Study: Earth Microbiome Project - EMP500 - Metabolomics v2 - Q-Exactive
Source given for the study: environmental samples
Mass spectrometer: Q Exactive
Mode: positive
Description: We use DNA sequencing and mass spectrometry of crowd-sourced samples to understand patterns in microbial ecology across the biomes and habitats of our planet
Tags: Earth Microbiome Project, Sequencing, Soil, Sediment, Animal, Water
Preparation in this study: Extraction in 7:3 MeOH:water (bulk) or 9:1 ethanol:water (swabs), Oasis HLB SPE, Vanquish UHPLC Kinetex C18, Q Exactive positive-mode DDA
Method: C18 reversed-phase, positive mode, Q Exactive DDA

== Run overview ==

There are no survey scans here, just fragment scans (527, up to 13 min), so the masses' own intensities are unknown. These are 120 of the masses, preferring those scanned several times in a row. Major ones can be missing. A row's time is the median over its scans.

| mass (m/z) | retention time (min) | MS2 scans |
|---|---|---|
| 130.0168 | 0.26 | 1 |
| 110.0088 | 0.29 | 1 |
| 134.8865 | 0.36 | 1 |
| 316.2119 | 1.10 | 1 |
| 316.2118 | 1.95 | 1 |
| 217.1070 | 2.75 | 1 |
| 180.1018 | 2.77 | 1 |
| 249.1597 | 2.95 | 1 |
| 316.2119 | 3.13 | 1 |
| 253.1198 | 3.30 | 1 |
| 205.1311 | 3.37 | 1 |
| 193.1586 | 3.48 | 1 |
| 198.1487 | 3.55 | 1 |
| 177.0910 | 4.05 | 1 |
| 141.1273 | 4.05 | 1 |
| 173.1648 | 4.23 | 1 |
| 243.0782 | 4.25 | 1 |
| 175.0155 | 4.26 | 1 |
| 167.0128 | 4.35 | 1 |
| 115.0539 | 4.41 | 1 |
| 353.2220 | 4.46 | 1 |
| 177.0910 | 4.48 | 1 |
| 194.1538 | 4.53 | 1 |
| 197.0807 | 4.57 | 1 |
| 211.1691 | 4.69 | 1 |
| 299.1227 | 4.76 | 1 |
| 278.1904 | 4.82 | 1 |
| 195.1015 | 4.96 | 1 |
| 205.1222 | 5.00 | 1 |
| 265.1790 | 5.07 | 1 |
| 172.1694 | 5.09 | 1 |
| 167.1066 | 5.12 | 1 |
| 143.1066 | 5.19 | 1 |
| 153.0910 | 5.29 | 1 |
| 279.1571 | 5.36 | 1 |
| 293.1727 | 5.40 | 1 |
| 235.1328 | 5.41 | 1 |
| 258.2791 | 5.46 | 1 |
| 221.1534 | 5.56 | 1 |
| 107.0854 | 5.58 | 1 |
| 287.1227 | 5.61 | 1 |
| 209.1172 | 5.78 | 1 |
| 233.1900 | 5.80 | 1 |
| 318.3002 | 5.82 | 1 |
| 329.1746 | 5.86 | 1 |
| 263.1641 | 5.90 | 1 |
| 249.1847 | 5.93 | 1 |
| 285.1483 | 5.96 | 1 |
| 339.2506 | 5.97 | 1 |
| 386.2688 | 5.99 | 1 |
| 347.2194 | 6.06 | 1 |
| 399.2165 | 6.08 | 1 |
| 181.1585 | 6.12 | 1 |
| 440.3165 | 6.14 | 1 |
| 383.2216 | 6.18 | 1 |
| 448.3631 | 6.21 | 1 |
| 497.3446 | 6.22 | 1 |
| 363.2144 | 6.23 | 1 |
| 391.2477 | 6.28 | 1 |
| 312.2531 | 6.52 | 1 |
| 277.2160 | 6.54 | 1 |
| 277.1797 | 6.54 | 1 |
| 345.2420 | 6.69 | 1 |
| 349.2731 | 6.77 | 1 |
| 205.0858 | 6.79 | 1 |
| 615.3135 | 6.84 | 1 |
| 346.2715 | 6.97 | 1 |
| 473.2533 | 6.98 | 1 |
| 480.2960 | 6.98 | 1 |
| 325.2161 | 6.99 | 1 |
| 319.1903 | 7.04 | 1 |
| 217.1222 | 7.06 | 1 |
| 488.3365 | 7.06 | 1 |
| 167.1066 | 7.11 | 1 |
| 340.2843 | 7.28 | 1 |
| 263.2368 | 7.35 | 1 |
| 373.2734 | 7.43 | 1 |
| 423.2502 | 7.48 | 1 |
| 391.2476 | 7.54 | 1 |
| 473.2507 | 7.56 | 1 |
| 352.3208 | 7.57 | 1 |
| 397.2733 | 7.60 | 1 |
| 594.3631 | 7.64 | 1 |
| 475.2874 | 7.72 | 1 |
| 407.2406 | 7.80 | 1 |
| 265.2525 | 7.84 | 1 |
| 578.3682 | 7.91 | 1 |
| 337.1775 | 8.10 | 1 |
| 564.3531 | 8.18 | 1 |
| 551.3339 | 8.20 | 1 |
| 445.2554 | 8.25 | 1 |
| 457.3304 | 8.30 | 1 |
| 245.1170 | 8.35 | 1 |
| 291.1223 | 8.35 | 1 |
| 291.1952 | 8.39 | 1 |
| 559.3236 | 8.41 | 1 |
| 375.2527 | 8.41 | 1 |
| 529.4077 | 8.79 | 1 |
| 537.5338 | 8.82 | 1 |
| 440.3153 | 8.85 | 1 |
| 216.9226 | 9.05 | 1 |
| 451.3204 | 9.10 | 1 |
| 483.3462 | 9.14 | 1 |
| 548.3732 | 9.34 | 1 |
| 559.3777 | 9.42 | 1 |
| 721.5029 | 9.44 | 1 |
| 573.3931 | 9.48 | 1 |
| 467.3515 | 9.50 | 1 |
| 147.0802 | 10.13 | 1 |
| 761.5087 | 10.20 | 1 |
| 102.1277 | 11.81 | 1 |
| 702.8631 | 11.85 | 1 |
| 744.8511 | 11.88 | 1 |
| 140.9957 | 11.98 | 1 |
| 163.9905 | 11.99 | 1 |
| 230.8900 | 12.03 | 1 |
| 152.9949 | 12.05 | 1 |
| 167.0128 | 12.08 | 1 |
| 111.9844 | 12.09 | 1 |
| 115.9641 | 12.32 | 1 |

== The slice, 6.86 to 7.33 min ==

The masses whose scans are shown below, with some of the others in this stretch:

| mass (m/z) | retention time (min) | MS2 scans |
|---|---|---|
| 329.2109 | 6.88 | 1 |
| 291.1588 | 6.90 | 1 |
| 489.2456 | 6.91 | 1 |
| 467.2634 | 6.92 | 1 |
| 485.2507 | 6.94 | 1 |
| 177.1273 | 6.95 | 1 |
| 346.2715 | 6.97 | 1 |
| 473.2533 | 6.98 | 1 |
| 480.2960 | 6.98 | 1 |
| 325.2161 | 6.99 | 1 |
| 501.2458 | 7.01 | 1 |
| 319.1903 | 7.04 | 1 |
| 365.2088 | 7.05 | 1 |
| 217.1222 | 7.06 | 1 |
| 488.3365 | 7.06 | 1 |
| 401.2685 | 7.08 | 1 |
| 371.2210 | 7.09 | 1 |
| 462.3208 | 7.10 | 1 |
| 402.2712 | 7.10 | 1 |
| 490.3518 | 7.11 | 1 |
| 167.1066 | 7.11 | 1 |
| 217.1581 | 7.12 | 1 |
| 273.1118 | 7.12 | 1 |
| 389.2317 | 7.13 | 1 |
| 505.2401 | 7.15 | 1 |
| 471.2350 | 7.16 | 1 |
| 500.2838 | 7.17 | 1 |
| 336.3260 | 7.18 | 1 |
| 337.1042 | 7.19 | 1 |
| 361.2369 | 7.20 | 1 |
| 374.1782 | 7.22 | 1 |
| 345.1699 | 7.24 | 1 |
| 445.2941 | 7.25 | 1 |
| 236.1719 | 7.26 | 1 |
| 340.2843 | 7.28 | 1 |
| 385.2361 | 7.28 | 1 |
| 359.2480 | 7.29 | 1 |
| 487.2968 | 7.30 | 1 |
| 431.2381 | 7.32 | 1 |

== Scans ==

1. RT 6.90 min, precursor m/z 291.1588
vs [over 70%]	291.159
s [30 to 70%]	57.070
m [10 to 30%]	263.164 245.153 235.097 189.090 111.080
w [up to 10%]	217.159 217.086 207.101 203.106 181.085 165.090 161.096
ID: Ion C17H23O4+, likely [M+H]+ of C17H22O4; structure open. (p = 0.79).
Peak assignments:
  57.070 C4H9+
  111.080 C7H11O+
  161.096 C11H13O+
  165.090 C10H13O2+
  181.085 C10H13O3+
  189.090 C12H13O2+
  203.106 C13H15O2+ loss of C4H8O2
  207.101 C12H15O3+ loss of C5H8O
  217.086 C13H13O3+ loss of C4H10O
  217.159 C15H21O+ loss of C2H2O3
  235.097 C13H15O4+ loss of C4H8
  245.153 C16H21O2+ loss of CH2O2
  263.164 C16H23O3+ loss of CO
  291.159 C17H23O4+ (precursor)

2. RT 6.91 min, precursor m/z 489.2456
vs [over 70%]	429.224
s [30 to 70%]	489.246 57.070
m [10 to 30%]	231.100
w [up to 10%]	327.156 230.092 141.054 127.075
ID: Ion C25H38NaO8+, likely [M+Na]+ of C25H38O8; structure open. (p = 0.93).
Peak assignments:
  57.070 C4H9+
  127.075 C7H11O2+
  141.054 C7H9O3+
  231.100 C12H16NaO3+
  327.156 C18H24NaO4+
  429.224 C23H34NaO6+ loss of C2H4O2
  489.246 C25H38NaO8+ (precursor)

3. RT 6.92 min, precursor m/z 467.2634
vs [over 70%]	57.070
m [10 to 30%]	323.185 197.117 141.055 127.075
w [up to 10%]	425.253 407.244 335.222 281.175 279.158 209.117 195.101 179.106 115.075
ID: Appears at about the same time as scan 2, and the two masses fit one molecule, C25H38O8, as [M+Na]+ there and [M+H]+ here. So this ion is probably C25H39O8+.
Peak assignments:
  57.070 C4H9+
  115.075 C6H11O2+
  127.075 C7H11O2+
  141.055 C7H9O3+
  179.106 C11H15O2+
  195.101 C11H15O3+
  197.117 C11H17O3+
  209.117 C12H17O3+
  279.158 C16H23O4+
  281.175 C16H25O4+
  323.185 C18H27O5+
  335.222 C20H31O4+
  407.244 C23H35O6+ loss of C2H4O2
  425.253 C23H37O7+ loss of C2H2O

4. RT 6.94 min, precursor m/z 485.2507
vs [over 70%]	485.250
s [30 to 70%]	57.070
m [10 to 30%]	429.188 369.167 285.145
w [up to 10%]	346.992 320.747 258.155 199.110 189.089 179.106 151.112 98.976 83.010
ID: Best ion formula, uncertain: C26H38NaO7+. (p = 0.51).
Peak assignments:
  57.070 C4H9+
  83.010 C2H4NaO2+
  151.112 C10H15O+
  179.106 C11H15O2+
  189.089 C10H14NaO2+
  199.110 C12H16NaO+
  369.167 C20H26NaO5+
  429.188 C22H30NaO7+ loss of C4H8
  485.250 C26H38NaO7+ (precursor)

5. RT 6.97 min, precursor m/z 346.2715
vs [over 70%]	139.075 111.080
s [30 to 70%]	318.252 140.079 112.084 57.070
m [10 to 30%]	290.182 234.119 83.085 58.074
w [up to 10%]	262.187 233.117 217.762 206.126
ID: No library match. No confident formula. By mass alone: 139.075 C8H11O2+, 111.080 C7H11O+, 83.085 C6H11+, 57.070 C4H9+.

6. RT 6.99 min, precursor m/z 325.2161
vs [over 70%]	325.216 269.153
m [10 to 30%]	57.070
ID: Ion formula C22H29O2+; adduct and structure open. (p = 0.98).
Possible structures for C22H28O2 [M+H]+ (probability):
  32% CC1=CC(=C2C=C(C)C(=O)C(C(C)(C)C)=C2)C=C(C(C)(C)C)C1=O
  23% CC1=CC(=C2C=C(C(C)(C)C)C(=O)C(C(C)(C)C)=C2)C=C(C)C1=O
  9% COc1ccc(C=C2C=C(C(C)(C)C)C(=O)C(C(C)(C)C)=C2)cc1
  5% CC1=CC(=Cc2cc(C(C)(C)C)c(O)c(C(C)(C)C)c2)C(=O)C=C1
  31% not listed
Peak assignments:
  57.070 C4H9+
  269.153 C18H21O2+ loss of C4H8
  325.216 C22H29O2+ (precursor)

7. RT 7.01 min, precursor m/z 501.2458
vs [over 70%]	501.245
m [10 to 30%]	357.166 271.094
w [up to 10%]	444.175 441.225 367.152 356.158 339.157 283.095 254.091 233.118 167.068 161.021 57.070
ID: Ion C26H38NaO8+, likely [M+Na]+ of C26H38O8; structure open. (p = 0.96).
Peak assignments:
  57.070 C4H9+
  161.021 C7H6NaO3+
  167.068 C7H12NaO3+
  233.118 C14H17O3+
  254.091 C14H15NaO3+•
  271.094 C14H16NaO4+
  283.095 C15H16NaO4+
  339.157 C19H24NaO4+
  357.166 C19H26NaO5+
  367.152 C20H24NaO5+
  441.225 C24H34NaO6+ loss of C2H4O2
  444.175 C22H29NaO8+•
  501.245 C26H38NaO8+ (precursor)

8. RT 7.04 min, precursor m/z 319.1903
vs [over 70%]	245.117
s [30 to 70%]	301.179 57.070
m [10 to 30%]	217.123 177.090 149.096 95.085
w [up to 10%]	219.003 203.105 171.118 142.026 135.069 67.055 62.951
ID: Ion C19H27O4+, likely [M+H]+ of C19H26O4; structure open. (p = 0.84).
Peak assignments:
  57.070 C4H9+
  67.055 C5H7+
  95.085 C7H11+
  149.096 C10H13O+
  177.090 C11H13O2+
  217.123 C14H17O2+
  245.117 C15H17O3+ loss of C4H10O
  301.179 C19H25O3+ loss of H2O

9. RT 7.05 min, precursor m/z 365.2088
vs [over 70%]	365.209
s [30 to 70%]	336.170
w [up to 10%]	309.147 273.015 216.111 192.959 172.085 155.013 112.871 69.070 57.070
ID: Ion formula C22H30NaO3+; adduct and structure open. Another ion of the same compound would help confirm this. (p = 0.95).
Peak assignments:
  57.070 C4H9+
  69.070 C5H9+
  172.085 C10H13NaO+•
  216.111 C12H17NaO2+•
  336.170 C20H25NaO3+•
  365.209 C22H30NaO3+ (precursor)

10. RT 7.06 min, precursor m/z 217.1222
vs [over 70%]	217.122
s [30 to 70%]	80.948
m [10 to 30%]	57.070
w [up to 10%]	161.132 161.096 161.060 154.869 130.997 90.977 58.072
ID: Best ion formula, uncertain: C14H17O2+. Another ion of the same compound would help confirm this.

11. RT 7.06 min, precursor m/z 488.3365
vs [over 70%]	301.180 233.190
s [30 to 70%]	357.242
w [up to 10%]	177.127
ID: Best ion formula, uncertain: C29H46NO5+. (p = 0.90). Class: Benzene and substituted derivatives.
Peak assignments:
  177.127 C12H17O+
  233.190 C16H25O+
  301.180 C19H25O3+
  357.242 C23H33O3+

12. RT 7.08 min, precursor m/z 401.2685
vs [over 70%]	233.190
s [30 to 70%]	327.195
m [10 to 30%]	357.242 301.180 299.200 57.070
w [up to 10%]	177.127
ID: Ion C25H37O4+, likely [M+H]+ of C25H36O4; structure open. (p = 0.87).
Peak assignments:
  57.070 C4H9+
  177.127 C12H17O+
  233.190 C16H25O+
  299.200 C20H27O2+
  301.180 C19H25O3+
  327.195 C21H27O3+ loss of C4H10O
  357.242 C23H33O3+ loss of C2H4O

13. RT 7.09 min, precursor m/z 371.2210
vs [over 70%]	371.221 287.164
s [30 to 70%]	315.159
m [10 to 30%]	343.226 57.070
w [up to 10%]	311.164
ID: Best ion formula, uncertain: C23H31O4+. (p = 0.57).
Peak assignments:
  57.070 C4H9+
  287.164 C18H23O3+ loss of C5H8O
  311.164 C20H23O3+ loss of C3H8O
  315.159 C19H23O4+ loss of C4H8
  343.226 C22H31O3+ loss of CO
  371.221 C23H31O4+ (precursor)

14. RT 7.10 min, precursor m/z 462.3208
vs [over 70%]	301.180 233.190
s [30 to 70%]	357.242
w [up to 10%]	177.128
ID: Best ion formula, uncertain: C27H44NO5+. (p = 0.61).
Peak assignments:
  177.128 C12H17O+
  233.190 C16H25O+
  301.180 C19H25O3+
  357.242 C23H33O3+

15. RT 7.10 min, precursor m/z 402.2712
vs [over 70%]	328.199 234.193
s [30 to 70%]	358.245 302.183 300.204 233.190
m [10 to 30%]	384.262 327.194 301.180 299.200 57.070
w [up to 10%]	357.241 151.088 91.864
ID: Best ion formula, uncertain: C25H37O4+. What was isolated is the M+1 isotope of that ion.

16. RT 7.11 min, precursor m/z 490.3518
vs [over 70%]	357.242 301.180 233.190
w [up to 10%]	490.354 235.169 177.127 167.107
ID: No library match. Tentative formulas, best first: C29H48NO5+ 0.84. Under C29H48NO5+: assigned ions: 357.242 C23H33O3+, 301.180 C19H25O3+, 235.169 C15H23O2+, 233.190 C16H25O+, 177.127 C12H17O+, 167.107 C10H15O2+.

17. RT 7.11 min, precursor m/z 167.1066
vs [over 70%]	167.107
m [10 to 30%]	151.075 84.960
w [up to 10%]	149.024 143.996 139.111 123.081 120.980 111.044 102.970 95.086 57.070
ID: Ion C10H15O2+, likely [M+H]+ of C10H14O2; structure open.

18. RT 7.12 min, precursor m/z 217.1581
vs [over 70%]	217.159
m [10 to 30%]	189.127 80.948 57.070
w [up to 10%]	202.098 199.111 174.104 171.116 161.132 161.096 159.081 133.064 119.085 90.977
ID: Best ion formula, uncertain: C15H21O+. (p = 0.51).
Peak assignments:
  57.070 C4H9+
  119.085 C9H11+ loss of C6H10O
  133.064 C9H9O+ loss of C6H12
  159.081 C11H11O+ loss of C4H10
  161.096 C11H13O+ loss of C4H8
  161.132 C12H17+ loss of C3H4O
  171.116 C13H15+ loss of C2H6O
  174.104 C12H14O+•
  189.127 C13H17O+ loss of C2H4
  217.159 C15H21O+ (precursor)

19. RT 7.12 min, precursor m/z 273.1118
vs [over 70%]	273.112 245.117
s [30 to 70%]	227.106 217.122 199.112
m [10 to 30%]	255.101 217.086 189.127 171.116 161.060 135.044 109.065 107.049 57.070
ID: Ion formula C16H17O4+; adduct and structure open. (p = 1.00).
Peak assignments:
  57.070 C4H9+
  107.049 C7H7O+
  109.065 C7H9O+
  135.044 C8H7O2+
  161.060 C10H9O2+
  171.116 C13H15+
  189.127 C13H17O+ loss of C3O3
  199.112 C14H15O+ loss of C2H2O3
  217.086 C13H13O3+ loss of C3H4O
  217.122 C14H17O2+ loss of C2O2
  227.106 C15H15O2+ loss of CH2O2
  245.117 C15H17O3+ loss of CO
  255.101 C16H15O3+ loss of H2O
  273.112 C16H17O4+ (precursor)

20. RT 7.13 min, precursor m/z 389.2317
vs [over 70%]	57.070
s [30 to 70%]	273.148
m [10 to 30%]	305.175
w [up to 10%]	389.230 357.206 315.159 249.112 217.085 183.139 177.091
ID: Ion formula C23H33O5+; adduct and structure open. (p = 0.96).
Peak assignments:
  57.070 C4H9+
  177.091 C11H13O2+
  183.139 C11H19O2+
  217.085 C13H13O3+
  249.112 C14H17O4+
  273.148 C17H21O3+
  305.175 C18H25O4+ loss of C5H8O
  315.159 C19H23O4+ loss of C4H10O
  357.206 C22H29O4+ loss of CH4O
  389.230 C23H33O5+ (precursor)

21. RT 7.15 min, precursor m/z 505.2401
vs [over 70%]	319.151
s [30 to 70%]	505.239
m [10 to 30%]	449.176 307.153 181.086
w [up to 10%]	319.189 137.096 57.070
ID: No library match. No confident formula. Precursor loses C4H8 to 449.176. By mass alone: 137.096 C9H13O+, 57.070 C4H9+.

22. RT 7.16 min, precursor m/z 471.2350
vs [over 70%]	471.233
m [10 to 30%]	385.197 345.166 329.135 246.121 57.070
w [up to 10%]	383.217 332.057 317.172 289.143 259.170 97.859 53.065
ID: Best ion formula, uncertain: C25H36NaO7+. (p = 0.59).
Possible structures for C25H36O7 [M+Na]+ (probability):
  14% COc1cc(C(=O)OC2CC(C)=CCCC3(C)OC3C(O)C2C(C)C)cc(OC)c1OC
  86% not listed
Peak assignments:
  57.070 C4H9+
  289.143 C17H21O4+
  317.172 C17H26NaO4+
  329.135 C17H22NaO5+
  345.166 C18H26NaO5+
  385.197 C21H30NaO5+ loss of C4H6O2
  471.233 C25H36NaO7+ (precursor)

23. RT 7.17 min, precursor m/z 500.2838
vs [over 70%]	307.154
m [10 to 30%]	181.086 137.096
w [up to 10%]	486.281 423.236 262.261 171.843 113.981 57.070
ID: Best formula C24H36F3N5O3 as [M+H]+; not identified further.
Peak assignments:
  57.070 C4H9+
  137.096 C9H13O+
  181.086 C10H13O3+
  262.261 C12H32N5O+
  307.154 C18H20F3N+•
  423.236 C22H30F3N4O+ loss of C2H7NO2

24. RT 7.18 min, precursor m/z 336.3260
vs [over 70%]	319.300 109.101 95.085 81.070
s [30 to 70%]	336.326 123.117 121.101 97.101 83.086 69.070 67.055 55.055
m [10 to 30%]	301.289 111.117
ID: Ion C22H42NO+, likely [M+H]+ of C22H41NO; structure open. (p = 0.93).
Peak assignments:
  55.055 C4H7+
  67.055 C5H7+
  69.070 C5H9+
  81.070 C6H9+
  83.086 C6H11+
  95.085 C7H11+
  97.101 C7H13+
  109.101 C8H13+
  111.117 C8H15+
  121.101 C9H13+
  123.117 C9H15+
  301.289 C22H37+ loss of H2O + NH3
  319.300 C22H39O+ loss of NH3
  336.326 C22H42NO+ (precursor)

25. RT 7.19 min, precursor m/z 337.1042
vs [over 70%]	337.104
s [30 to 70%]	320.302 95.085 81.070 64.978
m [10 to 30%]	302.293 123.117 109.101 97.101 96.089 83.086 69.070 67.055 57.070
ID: Best ion formula, uncertain: C18H18NaO5+. (p = 0.50).
Peak assignments:
  57.070 C4H9+
  67.055 C5H7+
  69.070 C5H9+
  81.070 C6H9+
  83.086 C6H11+
  95.085 C7H11+
  97.101 C7H13+
  109.101 C8H13+
  337.104 C18H18NaO5+ (precursor)

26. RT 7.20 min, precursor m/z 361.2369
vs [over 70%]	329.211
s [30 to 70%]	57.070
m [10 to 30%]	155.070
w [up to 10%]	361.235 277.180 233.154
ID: Ion C22H33O4+, likely [M+H]+ of C22H32O4; structure open. (p = 0.97).
Peak assignments:
  57.070 C4H9+
  155.070 C8H11O3+
  233.154 C15H21O2+
  277.180 C17H25O3+ loss of C5H8O
  329.211 C21H29O3+ loss of CH4O
  361.235 C22H33O4+ (precursor)

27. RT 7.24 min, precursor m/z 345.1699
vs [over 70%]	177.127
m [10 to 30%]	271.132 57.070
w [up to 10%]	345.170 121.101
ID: Best ion formula, uncertain: C20H25O5+. (p = 0.85).
Peak assignments:
  57.070 C4H9+
  121.101 C9H13+
  177.127 C12H17O+
  271.132 C17H19O3+ loss of C3H6O2
  345.170 C20H25O5+ (precursor)

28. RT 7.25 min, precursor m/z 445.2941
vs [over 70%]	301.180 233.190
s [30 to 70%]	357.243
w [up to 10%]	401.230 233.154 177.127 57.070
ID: Ion C27H41O5+, likely [M+H]+ of C27H40O5; structure open. A better scan would help confirm this. (p = 0.76).
Peak assignments:
  57.070 C4H9+
  177.127 C12H17O+
  233.154 C15H21O2+
  233.190 C16H25O+
  301.180 C19H25O3+
  357.243 C23H33O3+ loss of C4H8O2

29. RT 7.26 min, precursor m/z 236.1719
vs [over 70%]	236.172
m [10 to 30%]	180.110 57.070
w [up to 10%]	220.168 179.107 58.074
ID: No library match. No confident formula. Precursor loses C4H8 to 180.110. By mass alone: 57.070 C4H9+.

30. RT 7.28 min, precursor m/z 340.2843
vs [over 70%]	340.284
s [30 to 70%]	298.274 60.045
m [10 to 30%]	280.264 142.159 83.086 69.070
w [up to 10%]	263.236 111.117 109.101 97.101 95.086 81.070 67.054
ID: Ion C20H38NO3+, likely [M+H]+ of C20H37NO3; structure open. (p = 0.78). Class: Fatty Acyls.
Peak assignments:
  60.045 C2H6NO+
  67.054 C5H7+
  69.070 C5H9+
  81.070 C6H9+
  83.086 C6H11+
  95.086 C7H11+
  97.101 C7H13+
  109.101 C8H13+
  111.117 C8H15+
  142.159 C9H20N+
  263.236 C18H31O+ loss of C2H7NO2
  280.264 C18H34NO+ loss of C2H4O2
  298.274 C18H36NO2+ loss of C2H2O
  340.284 C20H38NO3+ (precursor)

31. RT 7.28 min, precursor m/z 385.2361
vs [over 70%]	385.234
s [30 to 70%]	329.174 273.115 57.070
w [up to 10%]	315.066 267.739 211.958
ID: Best ion formula, uncertain: C22H34NaO4+.

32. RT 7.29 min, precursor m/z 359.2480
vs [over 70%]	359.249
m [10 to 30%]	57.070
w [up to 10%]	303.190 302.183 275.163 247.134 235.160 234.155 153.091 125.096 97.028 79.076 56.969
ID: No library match. No confident formula. By mass alone: 125.096 C8H13O+, 97.028 C5H5O2+.

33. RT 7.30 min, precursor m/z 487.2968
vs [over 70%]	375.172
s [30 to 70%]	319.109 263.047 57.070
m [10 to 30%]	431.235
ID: [M+H]+ of C29H43O4P; best candidate, uncertain: CC(C)(C)c1cc2c(c(C(C)(C)C)c1)OP(=O)(O)Oc1c(cc(C(C)(C)C)cc1C(C)(C)C)C2. (p = 0.53). Class: Organic phosphoric acids and derivatives.
Possible structures for C29H43O4P [M+H]+ (probability):
  53% CC(C)(C)c1cc2c(c(C(C)(C)C)c1)OP(=O)(O)Oc1c(cc(C(C)(C)C)cc1C(C)(C)C)C2
  4% CC(C)(C)c1ccc2c(C(C)(C)C)c1Cc1c(C(C)(C)C)ccc(c1C(C)(C)C)OP(=O)(O)O2
  4% COP1(=O)Oc2c(cc(C(C)(C)C)cc2C(C)(C)C)-c2cc(C(C)(C)C)cc(C(C)(C)C)c2O1
  4% CC(C)(C)c1cc2c(c(C(C)(C)C)c1)Cc1c(cc(C(C)(C)C)cc1C(C)(C)C)OP(=O)(O)O2
  35% not listed
Peak assignments:
  57.070 C4H9+
  263.047 C13H12O4P+
  319.109 C17H20O4P+
  375.172 C21H28O4P+
  431.235 C25H36O4P+ loss of C4H8

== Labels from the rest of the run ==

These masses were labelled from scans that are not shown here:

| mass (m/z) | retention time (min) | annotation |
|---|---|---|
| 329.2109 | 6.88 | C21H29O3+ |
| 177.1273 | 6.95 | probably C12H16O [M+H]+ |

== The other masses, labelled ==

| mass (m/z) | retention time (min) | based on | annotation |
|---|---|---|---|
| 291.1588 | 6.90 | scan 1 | probably C17H22O4 [M+H]+ |
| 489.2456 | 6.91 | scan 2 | probably C25H38O8 [M+Na]+ |
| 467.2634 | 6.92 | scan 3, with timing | probably [M+H]+ of the molecule that gives 489.2456 (C25H38O8) |
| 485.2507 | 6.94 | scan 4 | tentatively C26H38NaO7+ |
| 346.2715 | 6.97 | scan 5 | not assigned |
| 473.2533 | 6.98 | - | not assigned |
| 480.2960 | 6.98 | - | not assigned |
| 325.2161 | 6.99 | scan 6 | C22H29O2+ |
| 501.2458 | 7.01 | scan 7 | probably C26H38O8 [M+Na]+ |
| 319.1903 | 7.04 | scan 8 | probably C19H26O4 [M+H]+ |
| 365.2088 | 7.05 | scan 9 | probably C22H30NaO3+ |
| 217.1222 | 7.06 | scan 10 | tentatively C14H17O2+ |
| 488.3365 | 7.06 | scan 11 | tentatively C29H46NO5+ |
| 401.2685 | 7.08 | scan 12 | probably C25H36O4 [M+H]+ |
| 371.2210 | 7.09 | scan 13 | tentatively C23H31O4+ |
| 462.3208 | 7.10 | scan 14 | tentatively C27H44NO5+ |
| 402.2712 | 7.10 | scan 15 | perhaps an isotope peak of C25H37O4+ |
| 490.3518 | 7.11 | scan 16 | not assigned |
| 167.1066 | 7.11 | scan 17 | probably C10H14O2 [M+H]+ |
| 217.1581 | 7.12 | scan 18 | tentatively C15H21O+ |
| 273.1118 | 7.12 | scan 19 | C16H17O4+ |
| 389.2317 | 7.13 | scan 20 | C23H33O5+ |
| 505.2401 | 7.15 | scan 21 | not assigned |
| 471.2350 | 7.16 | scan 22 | tentatively C25H36NaO7+ |
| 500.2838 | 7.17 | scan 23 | probably C24H36F3N5O3 [M+H]+ |
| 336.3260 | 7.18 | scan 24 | probably C22H41NO [M+H]+ |
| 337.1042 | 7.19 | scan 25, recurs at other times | tentatively C18H18NaO5+ (perhaps background, or a peak's tail) |
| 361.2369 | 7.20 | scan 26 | probably C22H32O4 [M+H]+ |
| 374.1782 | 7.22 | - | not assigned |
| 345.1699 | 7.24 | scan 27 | tentatively C20H25O5+ |
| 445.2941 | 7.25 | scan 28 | probably C27H40O5 [M+H]+ |
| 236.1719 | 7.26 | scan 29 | not assigned |
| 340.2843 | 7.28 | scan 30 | probably C20H37NO3 [M+H]+ |
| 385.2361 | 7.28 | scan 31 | tentatively C22H34NaO4+ |
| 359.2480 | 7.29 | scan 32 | not assigned |
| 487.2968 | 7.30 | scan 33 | tentatively CC(C)(C)c1cc2c(c(C(C)(C)C)c1)OP(=O)(O)Oc1c(cc(C(C)(C)C)cc1C(C)(C)C)C2, C29H43O4P [M+H]+, usually a lab contaminant |
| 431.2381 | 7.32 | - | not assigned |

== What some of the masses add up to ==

- At 6.91 min, 2 masses probably come from one molecule, C25H38O8: 489.2456 [M+Na]+ and 467.2634 [M+H]+.